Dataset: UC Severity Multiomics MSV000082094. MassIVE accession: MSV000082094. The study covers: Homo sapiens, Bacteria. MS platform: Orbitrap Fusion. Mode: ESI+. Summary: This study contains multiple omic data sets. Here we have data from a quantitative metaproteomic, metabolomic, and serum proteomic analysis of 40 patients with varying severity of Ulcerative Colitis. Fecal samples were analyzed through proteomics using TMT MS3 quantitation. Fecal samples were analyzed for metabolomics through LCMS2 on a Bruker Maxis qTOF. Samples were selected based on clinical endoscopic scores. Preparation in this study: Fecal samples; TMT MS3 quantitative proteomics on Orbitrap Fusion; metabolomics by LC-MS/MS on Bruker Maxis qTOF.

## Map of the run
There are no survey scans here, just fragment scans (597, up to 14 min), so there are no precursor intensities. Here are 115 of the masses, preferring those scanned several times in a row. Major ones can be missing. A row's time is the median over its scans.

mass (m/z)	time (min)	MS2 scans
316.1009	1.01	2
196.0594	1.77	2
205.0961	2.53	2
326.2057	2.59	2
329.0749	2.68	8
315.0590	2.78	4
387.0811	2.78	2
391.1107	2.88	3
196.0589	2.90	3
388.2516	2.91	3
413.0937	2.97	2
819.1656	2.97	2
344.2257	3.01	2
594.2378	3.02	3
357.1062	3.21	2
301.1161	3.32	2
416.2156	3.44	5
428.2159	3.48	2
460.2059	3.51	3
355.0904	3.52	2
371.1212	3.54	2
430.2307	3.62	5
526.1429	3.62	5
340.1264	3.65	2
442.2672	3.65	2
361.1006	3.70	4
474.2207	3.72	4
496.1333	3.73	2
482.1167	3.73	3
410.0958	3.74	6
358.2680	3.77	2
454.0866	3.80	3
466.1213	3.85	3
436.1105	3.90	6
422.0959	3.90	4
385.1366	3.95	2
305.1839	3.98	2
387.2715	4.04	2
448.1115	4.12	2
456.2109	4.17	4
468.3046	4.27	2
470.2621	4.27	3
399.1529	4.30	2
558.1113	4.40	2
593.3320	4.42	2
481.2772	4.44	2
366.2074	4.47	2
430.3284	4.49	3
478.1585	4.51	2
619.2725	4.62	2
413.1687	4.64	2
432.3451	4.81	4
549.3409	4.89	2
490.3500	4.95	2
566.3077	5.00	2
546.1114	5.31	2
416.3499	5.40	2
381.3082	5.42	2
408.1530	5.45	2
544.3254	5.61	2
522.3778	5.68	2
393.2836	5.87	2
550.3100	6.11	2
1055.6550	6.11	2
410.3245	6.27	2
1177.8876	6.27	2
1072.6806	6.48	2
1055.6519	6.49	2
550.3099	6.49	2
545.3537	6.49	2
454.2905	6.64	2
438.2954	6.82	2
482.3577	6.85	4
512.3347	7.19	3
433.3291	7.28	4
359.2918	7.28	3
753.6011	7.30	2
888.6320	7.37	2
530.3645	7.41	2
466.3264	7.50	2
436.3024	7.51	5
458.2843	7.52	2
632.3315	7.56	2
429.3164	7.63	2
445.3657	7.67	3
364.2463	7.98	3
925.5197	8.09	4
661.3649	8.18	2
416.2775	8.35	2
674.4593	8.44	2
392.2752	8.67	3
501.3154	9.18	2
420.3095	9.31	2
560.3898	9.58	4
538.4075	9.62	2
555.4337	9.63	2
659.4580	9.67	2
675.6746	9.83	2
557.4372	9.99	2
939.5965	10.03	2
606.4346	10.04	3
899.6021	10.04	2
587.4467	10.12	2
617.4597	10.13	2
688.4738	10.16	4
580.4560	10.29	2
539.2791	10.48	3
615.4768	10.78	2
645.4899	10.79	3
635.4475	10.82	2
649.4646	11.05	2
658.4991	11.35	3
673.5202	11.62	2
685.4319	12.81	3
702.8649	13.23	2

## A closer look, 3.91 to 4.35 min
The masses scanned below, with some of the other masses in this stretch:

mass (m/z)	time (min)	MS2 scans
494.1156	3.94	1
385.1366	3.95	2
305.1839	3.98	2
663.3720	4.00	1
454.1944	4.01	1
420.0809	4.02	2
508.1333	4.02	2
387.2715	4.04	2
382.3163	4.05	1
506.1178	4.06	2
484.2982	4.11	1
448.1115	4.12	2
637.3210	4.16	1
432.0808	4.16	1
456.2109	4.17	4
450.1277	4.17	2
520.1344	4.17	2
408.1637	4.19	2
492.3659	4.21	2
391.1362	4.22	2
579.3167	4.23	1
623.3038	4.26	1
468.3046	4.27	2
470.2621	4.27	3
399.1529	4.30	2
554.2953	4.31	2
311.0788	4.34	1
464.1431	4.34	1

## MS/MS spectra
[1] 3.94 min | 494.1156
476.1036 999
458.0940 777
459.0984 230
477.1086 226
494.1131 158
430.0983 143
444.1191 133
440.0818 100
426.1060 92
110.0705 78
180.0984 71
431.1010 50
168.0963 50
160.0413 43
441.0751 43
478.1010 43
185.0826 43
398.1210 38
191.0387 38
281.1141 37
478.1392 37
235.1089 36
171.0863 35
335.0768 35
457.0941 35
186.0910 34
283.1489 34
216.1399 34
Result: Formula only (level 4): C26H13F2N7O2, [M+H]+.
Peak assignments:
- 494.1131: C26H14F2N7O2+ (precursor)
- 476.1036: C26H12F2N7O+
- 444.1191: C25H14N7O2+

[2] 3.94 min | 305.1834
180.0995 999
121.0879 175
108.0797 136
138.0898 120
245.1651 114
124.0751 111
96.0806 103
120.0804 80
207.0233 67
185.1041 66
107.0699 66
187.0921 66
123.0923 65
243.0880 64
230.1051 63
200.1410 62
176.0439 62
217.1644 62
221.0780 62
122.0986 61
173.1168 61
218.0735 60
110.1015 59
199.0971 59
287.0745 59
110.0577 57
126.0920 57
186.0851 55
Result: Best ion formula, uncertain: C17H25N2O3+. This scan alone may not settle the call. Much of the strong signal is not assigned to this ion.

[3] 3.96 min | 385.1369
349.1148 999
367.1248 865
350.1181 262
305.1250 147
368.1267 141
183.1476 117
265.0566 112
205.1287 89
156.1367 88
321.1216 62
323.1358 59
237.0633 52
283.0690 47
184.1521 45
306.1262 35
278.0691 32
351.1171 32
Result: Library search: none. No confident formula. Losses from the precursor: H2O to 367.1248, 2 H2O to 349.1148.

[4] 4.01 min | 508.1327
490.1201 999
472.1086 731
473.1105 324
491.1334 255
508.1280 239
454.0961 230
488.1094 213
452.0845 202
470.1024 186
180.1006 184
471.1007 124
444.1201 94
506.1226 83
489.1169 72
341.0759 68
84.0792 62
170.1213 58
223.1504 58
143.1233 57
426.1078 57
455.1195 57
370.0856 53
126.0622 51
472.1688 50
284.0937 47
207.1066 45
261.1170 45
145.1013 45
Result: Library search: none. No confident formula. Losses from the precursor: H2O to 490.1201. Fragments with one fitting formula: 84.0792 C5H10N+.

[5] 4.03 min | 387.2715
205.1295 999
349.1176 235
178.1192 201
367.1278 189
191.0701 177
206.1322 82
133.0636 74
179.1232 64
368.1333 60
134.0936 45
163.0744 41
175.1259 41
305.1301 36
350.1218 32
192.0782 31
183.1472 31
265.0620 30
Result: Ion formula C20H36N4NaO2+; adduct and structure open. This scan alone may not settle the call.
Peak assignments:
- 205.1295: C10H18N2NaO+
- 178.1192: C9H17NNaO+
- 163.0744: C10H11O2+
- 134.0936: C7H13NNa+
- 133.0636: C9H9O+

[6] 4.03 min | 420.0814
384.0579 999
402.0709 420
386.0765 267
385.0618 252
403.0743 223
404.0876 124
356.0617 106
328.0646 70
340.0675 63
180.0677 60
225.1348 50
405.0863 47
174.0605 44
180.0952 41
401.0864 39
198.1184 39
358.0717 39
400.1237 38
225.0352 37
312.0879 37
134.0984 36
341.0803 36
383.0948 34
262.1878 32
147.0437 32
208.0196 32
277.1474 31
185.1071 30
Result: Best ion formula, uncertain: C21H14N3O7+.
Peak assignments:
- 402.0709: C21H12N3O6+

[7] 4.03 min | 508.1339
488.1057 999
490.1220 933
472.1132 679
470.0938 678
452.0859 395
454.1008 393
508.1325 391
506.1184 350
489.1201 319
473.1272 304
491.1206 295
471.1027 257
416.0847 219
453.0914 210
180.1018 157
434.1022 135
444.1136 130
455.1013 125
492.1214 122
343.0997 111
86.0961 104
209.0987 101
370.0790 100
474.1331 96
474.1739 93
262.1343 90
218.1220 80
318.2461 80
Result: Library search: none. Tentative formulas, best first: C20H27N3NaO9S+, score 0.22; C22H23FN3O10+, score 0.21. Losses from the precursor: H2O to 490.1220, 2 H2O to 472.1132, 3 H2O to 454.1008. Fragments with one fitting formula: 86.0961 C5H12N+.

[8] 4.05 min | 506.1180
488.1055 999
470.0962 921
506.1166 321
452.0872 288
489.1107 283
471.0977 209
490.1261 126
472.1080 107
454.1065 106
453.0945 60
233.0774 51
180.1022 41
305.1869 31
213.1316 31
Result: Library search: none. No confident formula. Losses from the precursor: H2O to 488.1055, 2 H2O to 470.0962, 3 H2O to 452.0872.

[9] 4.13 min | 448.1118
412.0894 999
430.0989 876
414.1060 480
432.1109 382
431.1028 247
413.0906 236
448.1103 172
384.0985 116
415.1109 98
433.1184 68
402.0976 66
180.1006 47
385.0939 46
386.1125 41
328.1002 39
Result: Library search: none. No confident formula. Losses from the precursor: 2 H2O to 412.0894, CH2O2 + H2O to 384.0985.

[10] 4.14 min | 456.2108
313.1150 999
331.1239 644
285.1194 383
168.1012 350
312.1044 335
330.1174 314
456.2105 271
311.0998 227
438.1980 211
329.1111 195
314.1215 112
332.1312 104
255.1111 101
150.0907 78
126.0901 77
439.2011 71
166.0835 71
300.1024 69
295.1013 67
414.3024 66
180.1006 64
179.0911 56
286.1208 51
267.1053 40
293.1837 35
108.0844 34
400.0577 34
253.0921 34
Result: Likely formula C24H29N3O6 ([M+H]+, ion C24H30N3O6+). This scan alone may not settle the call.
Peak assignments:
- 456.2105: C24H30N3O6+ (precursor)
- 438.1980: C24H28N3O5+
- 329.1111: C17H17N2O5+
- 313.1150: C17H17N2O4+
- 311.0998: C17H15N2O4+
- 255.1111: C15H15N2O2+
- 180.1006: C10H14NO2+
- 179.0911: C7H15O5+
- 168.1012: C9H14NO2+
- 150.0907: C9H12NO+
- 126.0901: C7H12NO+

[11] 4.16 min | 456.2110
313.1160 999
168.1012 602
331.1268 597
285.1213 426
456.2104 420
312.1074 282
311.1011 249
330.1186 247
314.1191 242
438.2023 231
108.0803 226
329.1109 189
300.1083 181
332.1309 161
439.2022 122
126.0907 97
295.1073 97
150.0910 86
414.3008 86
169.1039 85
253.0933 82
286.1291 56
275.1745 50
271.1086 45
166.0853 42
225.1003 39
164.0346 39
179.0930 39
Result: Likely formula C24H29N3O6 ([M+H]+, ion C24H30N3O6+). This scan alone may not settle the call.
Peak assignments:
- 456.2104: C24H30N3O6+ (precursor)
- 438.2023: C24H28N3O5+
- 331.1268: C17H19N2O5+
- 329.1109: C17H17N2O5+
- 313.1160: C17H17N2O4+
- 311.1011: C17H15N2O4+
- 295.1073: C17H15N2O3+
- 286.1291: C13H20NO6+
- 285.1213: C16H17N2O3+
- 275.1745: C16H23N2O2+
- 271.1086: C15H15N2O3+
- 168.1012: C9H14NO2+
- 166.0853: C9H12NO2+
- 150.0910: C9H12NO+
- 126.0907: C7H12NO+
- 108.0803: C7H10N+

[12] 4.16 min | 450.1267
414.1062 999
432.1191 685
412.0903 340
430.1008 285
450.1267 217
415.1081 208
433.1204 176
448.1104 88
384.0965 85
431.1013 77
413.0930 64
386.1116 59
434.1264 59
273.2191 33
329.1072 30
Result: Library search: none. Tentative formulas, best first: C23H23ClF2NO4+, score 0.11. Losses from the precursor: H2O to 432.1191, 2 H2O to 414.1062.

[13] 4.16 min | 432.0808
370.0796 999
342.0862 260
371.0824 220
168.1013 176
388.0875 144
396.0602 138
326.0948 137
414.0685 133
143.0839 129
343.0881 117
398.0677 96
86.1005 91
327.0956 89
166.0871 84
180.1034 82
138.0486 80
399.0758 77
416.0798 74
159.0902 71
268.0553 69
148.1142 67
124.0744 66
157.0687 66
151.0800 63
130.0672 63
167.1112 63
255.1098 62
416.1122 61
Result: Likely formula C22H13N3O7 ([M+H]+, ion C22H14N3O7+). This scan alone may not settle the call.
Peak assignments:
- 414.0685: C22H12N3O6+
- 370.0796: C21H12N3O4+
- 342.0862: C20H12N3O3+

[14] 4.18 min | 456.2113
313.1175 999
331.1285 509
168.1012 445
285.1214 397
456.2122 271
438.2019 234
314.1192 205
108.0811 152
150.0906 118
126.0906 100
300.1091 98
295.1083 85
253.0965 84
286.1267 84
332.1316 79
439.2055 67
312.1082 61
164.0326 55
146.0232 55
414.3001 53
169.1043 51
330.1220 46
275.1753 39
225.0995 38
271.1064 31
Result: Likely formula C24H29N3O6 ([M+H]+, ion C24H30N3O6+).
Peak assignments:
- 456.2122: C24H30N3O6+ (precursor)
- 438.2019: C24H28N3O5+
- 331.1285: C17H19N2O5+
- 313.1175: C17H17N2O4+
- 285.1214: C16H17N2O3+
- 253.0965: C15H13N2O2+
- 168.1012: C9H14NO2+
- 164.0326: C8H6NO3+
- 150.0906: C9H12NO+
- 126.0906: C7H12NO+
- 108.0811: C7H10N+

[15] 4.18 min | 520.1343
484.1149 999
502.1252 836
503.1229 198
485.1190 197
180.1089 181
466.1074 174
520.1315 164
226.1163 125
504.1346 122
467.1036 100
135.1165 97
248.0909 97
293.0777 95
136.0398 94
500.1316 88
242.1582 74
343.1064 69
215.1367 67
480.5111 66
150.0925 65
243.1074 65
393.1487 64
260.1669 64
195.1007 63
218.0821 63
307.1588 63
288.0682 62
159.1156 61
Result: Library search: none. No confident formula. Losses from the precursor: H2O to 502.1252, 2 H2O to 484.1149. Fragments with one fitting formula: 135.1165 C10H15+.

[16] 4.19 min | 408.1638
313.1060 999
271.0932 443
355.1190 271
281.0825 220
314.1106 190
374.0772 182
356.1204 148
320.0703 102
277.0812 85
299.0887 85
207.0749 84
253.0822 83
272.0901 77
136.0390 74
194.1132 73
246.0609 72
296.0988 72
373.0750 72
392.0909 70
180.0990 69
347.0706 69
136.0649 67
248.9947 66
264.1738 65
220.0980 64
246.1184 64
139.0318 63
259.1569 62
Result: Best ion formula, uncertain: C20H26NO8+.
Peak assignments:
- 355.1190: C20H19O6+
- 313.1060: C18H17O5+
- 299.0887: C17H15O5+
- 272.0901: C15H14NO4+
- 271.0932: C16H15O4+
- 246.0609: C9H12NO7+

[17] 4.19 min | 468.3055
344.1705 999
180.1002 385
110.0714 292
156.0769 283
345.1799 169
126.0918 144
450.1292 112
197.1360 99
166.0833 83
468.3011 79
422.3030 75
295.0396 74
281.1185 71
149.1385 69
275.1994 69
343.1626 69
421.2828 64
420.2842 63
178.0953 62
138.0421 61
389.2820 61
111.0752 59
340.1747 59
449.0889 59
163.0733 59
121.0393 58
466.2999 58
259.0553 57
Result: Best ion formula, uncertain: C24H42N3O6+. This scan alone may not settle the call. Much of the strong signal is not assigned to this ion.

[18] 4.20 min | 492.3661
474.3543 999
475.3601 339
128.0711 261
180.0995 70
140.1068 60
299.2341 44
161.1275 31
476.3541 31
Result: Likely formula C29H49NO5 ([M+H]+, ion C29H50NO5+). Likely class: Steroids and steroid derivatives.
Peak assignments:
- 474.3543: C29H48NO4+
- 299.2341: C21H31O+
- 140.1068: C8H14NO+
- 128.0711: C6H10NO2+

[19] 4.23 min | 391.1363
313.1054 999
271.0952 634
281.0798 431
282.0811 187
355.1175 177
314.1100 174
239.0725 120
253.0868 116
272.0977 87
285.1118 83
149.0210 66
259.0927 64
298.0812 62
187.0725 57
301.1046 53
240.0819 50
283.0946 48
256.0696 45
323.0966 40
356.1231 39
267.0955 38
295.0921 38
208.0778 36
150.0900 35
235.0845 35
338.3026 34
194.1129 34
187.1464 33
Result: Likely formula C20H22O8 ([M+H]+, ion C20H23O8+).
Peak assignments:
- 355.1175: C20H19O6+
- 313.1054: C18H17O5+
- 301.1046: C17H17O5+
- 285.1118: C17H17O4+
- 283.0946: C17H15O4+
- 281.0798: C17H13O4+
- 271.0952: C16H15O4+
- 253.0868: C16H13O3+
Ranked candidates for C20H22O8 [M+H]+:
- COc1cc(CCC(=O)O)cc(-c2cc(CCC(=O)O)cc(OC)c2O)c1O, p=30%
- COc1ccc(-c2c(CCC(=O)O)cc(OC)c(OC)c2OC)c(C(=O)O)c1, p=4%
- none of these, p=66%

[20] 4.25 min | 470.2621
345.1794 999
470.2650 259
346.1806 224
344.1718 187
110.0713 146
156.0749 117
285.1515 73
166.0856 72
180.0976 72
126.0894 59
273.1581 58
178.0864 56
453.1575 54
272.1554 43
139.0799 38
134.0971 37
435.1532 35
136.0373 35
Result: Best ion formula, uncertain: C26H36N3O5+. This scan alone may not settle the call.
Peak assignments:
- 470.2650: C26H36N3O5+ (precursor)
- 345.1794: C19H25N2O4+
- 273.1581: C16H21N2O2+
- 180.0976: C5H14N3O4+
- 178.0864: C10H12NO2+
- 166.0856: C9H12NO2+
- 156.0749: C6H10N3O2+
- 110.0713: C5H8N3+

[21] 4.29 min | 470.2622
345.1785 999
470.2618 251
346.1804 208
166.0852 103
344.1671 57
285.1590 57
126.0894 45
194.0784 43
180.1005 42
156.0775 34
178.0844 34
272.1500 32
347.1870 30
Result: Best ion formula, uncertain: C26H36N3O5+. This scan alone may not settle the call.
Peak assignments:
- 470.2618: C26H36N3O5+ (precursor)
- 345.1785: C19H25N2O4+
- 285.1590: C17H21N2O2+
- 180.1005: C10H14NO2+
- 166.0852: C9H12NO2+

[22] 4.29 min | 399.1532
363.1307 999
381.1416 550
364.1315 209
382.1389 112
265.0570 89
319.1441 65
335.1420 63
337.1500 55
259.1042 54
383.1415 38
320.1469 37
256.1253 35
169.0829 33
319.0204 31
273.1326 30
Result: Likely formula C21H22N2O6 ([M+H]+, ion C21H23N2O6+).
Peak assignments:
- 381.1416: C21H21N2O5+
- 363.1307: C21H19N2O4+
- 319.1441: C20H19N2O2+

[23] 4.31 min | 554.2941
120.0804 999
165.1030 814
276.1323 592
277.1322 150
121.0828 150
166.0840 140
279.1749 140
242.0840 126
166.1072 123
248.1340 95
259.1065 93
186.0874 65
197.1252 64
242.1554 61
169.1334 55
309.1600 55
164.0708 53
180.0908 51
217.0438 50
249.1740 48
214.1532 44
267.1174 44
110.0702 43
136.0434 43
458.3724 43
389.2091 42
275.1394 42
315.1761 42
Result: Likely formula C29H39N5O6 ([M+H]+, ion C29H40N5O6+). Likely class: Polypeptides.
Peak assignments:
- 309.1600: C19H21N2O2+
- 279.1749: C20H23O+
- 277.1322: C18H17N2O+
- 276.1323: C14H18N3O3+
- 275.1394: C15H19N2O3+
- 267.1174: C21H15+
- 259.1065: C14H15N2O3+
- 248.1340: C8H18N5O4+
- 217.0438: C7H9N2O6+
- 214.1532: C10H20N3O2+
- 197.1252: C5H17N4O4+
- 186.0874: C7H12N3O3+
- 169.1334: C9H17N2O+
- 165.1030: C9H13N2O+
- 164.0708: C9H10NO2+
- 120.0804: C8H10N+
- 110.0702: C5H8N3+
Ranked candidates for C29H39N5O6 [M+H]+:
- CC(C)CC(NC(=O)C(CCC(N)=O)NC(=O)C(N)Cc1ccccc1)C(=O)NC(Cc1ccccc1)C(=O)O (in silico), p=11%
- CCC(C)C(NC(=O)C(CCC(N)=O)NC(=O)C(N)Cc1ccccc1)C(=O)NC(Cc1ccccc1)C(=O)O (in silico), p=6%
- none of these, p=83%

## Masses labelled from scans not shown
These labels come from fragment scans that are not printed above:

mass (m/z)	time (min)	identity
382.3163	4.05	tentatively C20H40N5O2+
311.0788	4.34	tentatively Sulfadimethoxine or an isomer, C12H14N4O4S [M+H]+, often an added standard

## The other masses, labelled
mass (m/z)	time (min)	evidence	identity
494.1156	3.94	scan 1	probably C26H13F2N7O2 [M+H]+
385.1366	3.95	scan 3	unlabelled
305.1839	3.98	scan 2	tentatively C17H25N2O3+ (the spectrum may be mixed)
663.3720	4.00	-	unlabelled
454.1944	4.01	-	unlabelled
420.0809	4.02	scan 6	tentatively C21H14N3O7+
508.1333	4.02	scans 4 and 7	unlabelled
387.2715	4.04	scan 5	probably C20H36N4NaO2+
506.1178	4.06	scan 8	unlabelled
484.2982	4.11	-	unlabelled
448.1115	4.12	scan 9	unlabelled
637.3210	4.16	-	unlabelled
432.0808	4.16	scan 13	probably C22H13N3O7 [M+H]+
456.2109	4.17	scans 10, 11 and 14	probably C24H29N3O6 [M+H]+
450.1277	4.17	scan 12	unlabelled
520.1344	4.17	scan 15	unlabelled
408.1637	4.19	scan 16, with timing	probably [M+NH4]+ of the molecule that gives 391.1362 (C20H22O8)
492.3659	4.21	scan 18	probably C29H49NO5 [M+H]+
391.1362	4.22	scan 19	probably C20H22O8 [M+H]+
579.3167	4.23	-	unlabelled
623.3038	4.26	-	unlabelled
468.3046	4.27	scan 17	tentatively C24H42N3O6+ (the spectrum may be mixed)
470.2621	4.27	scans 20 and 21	tentatively C26H36N3O5+
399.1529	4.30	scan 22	probably C21H22N2O6 [M+H]+
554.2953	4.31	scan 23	probably C29H39N5O6 [M+H]+
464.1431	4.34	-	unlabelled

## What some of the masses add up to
- At 4.22 min, 2 masses probably come from one molecule, C20H22O8: 391.1362 [M+H]+ and 408.1637 [M+NH4]+.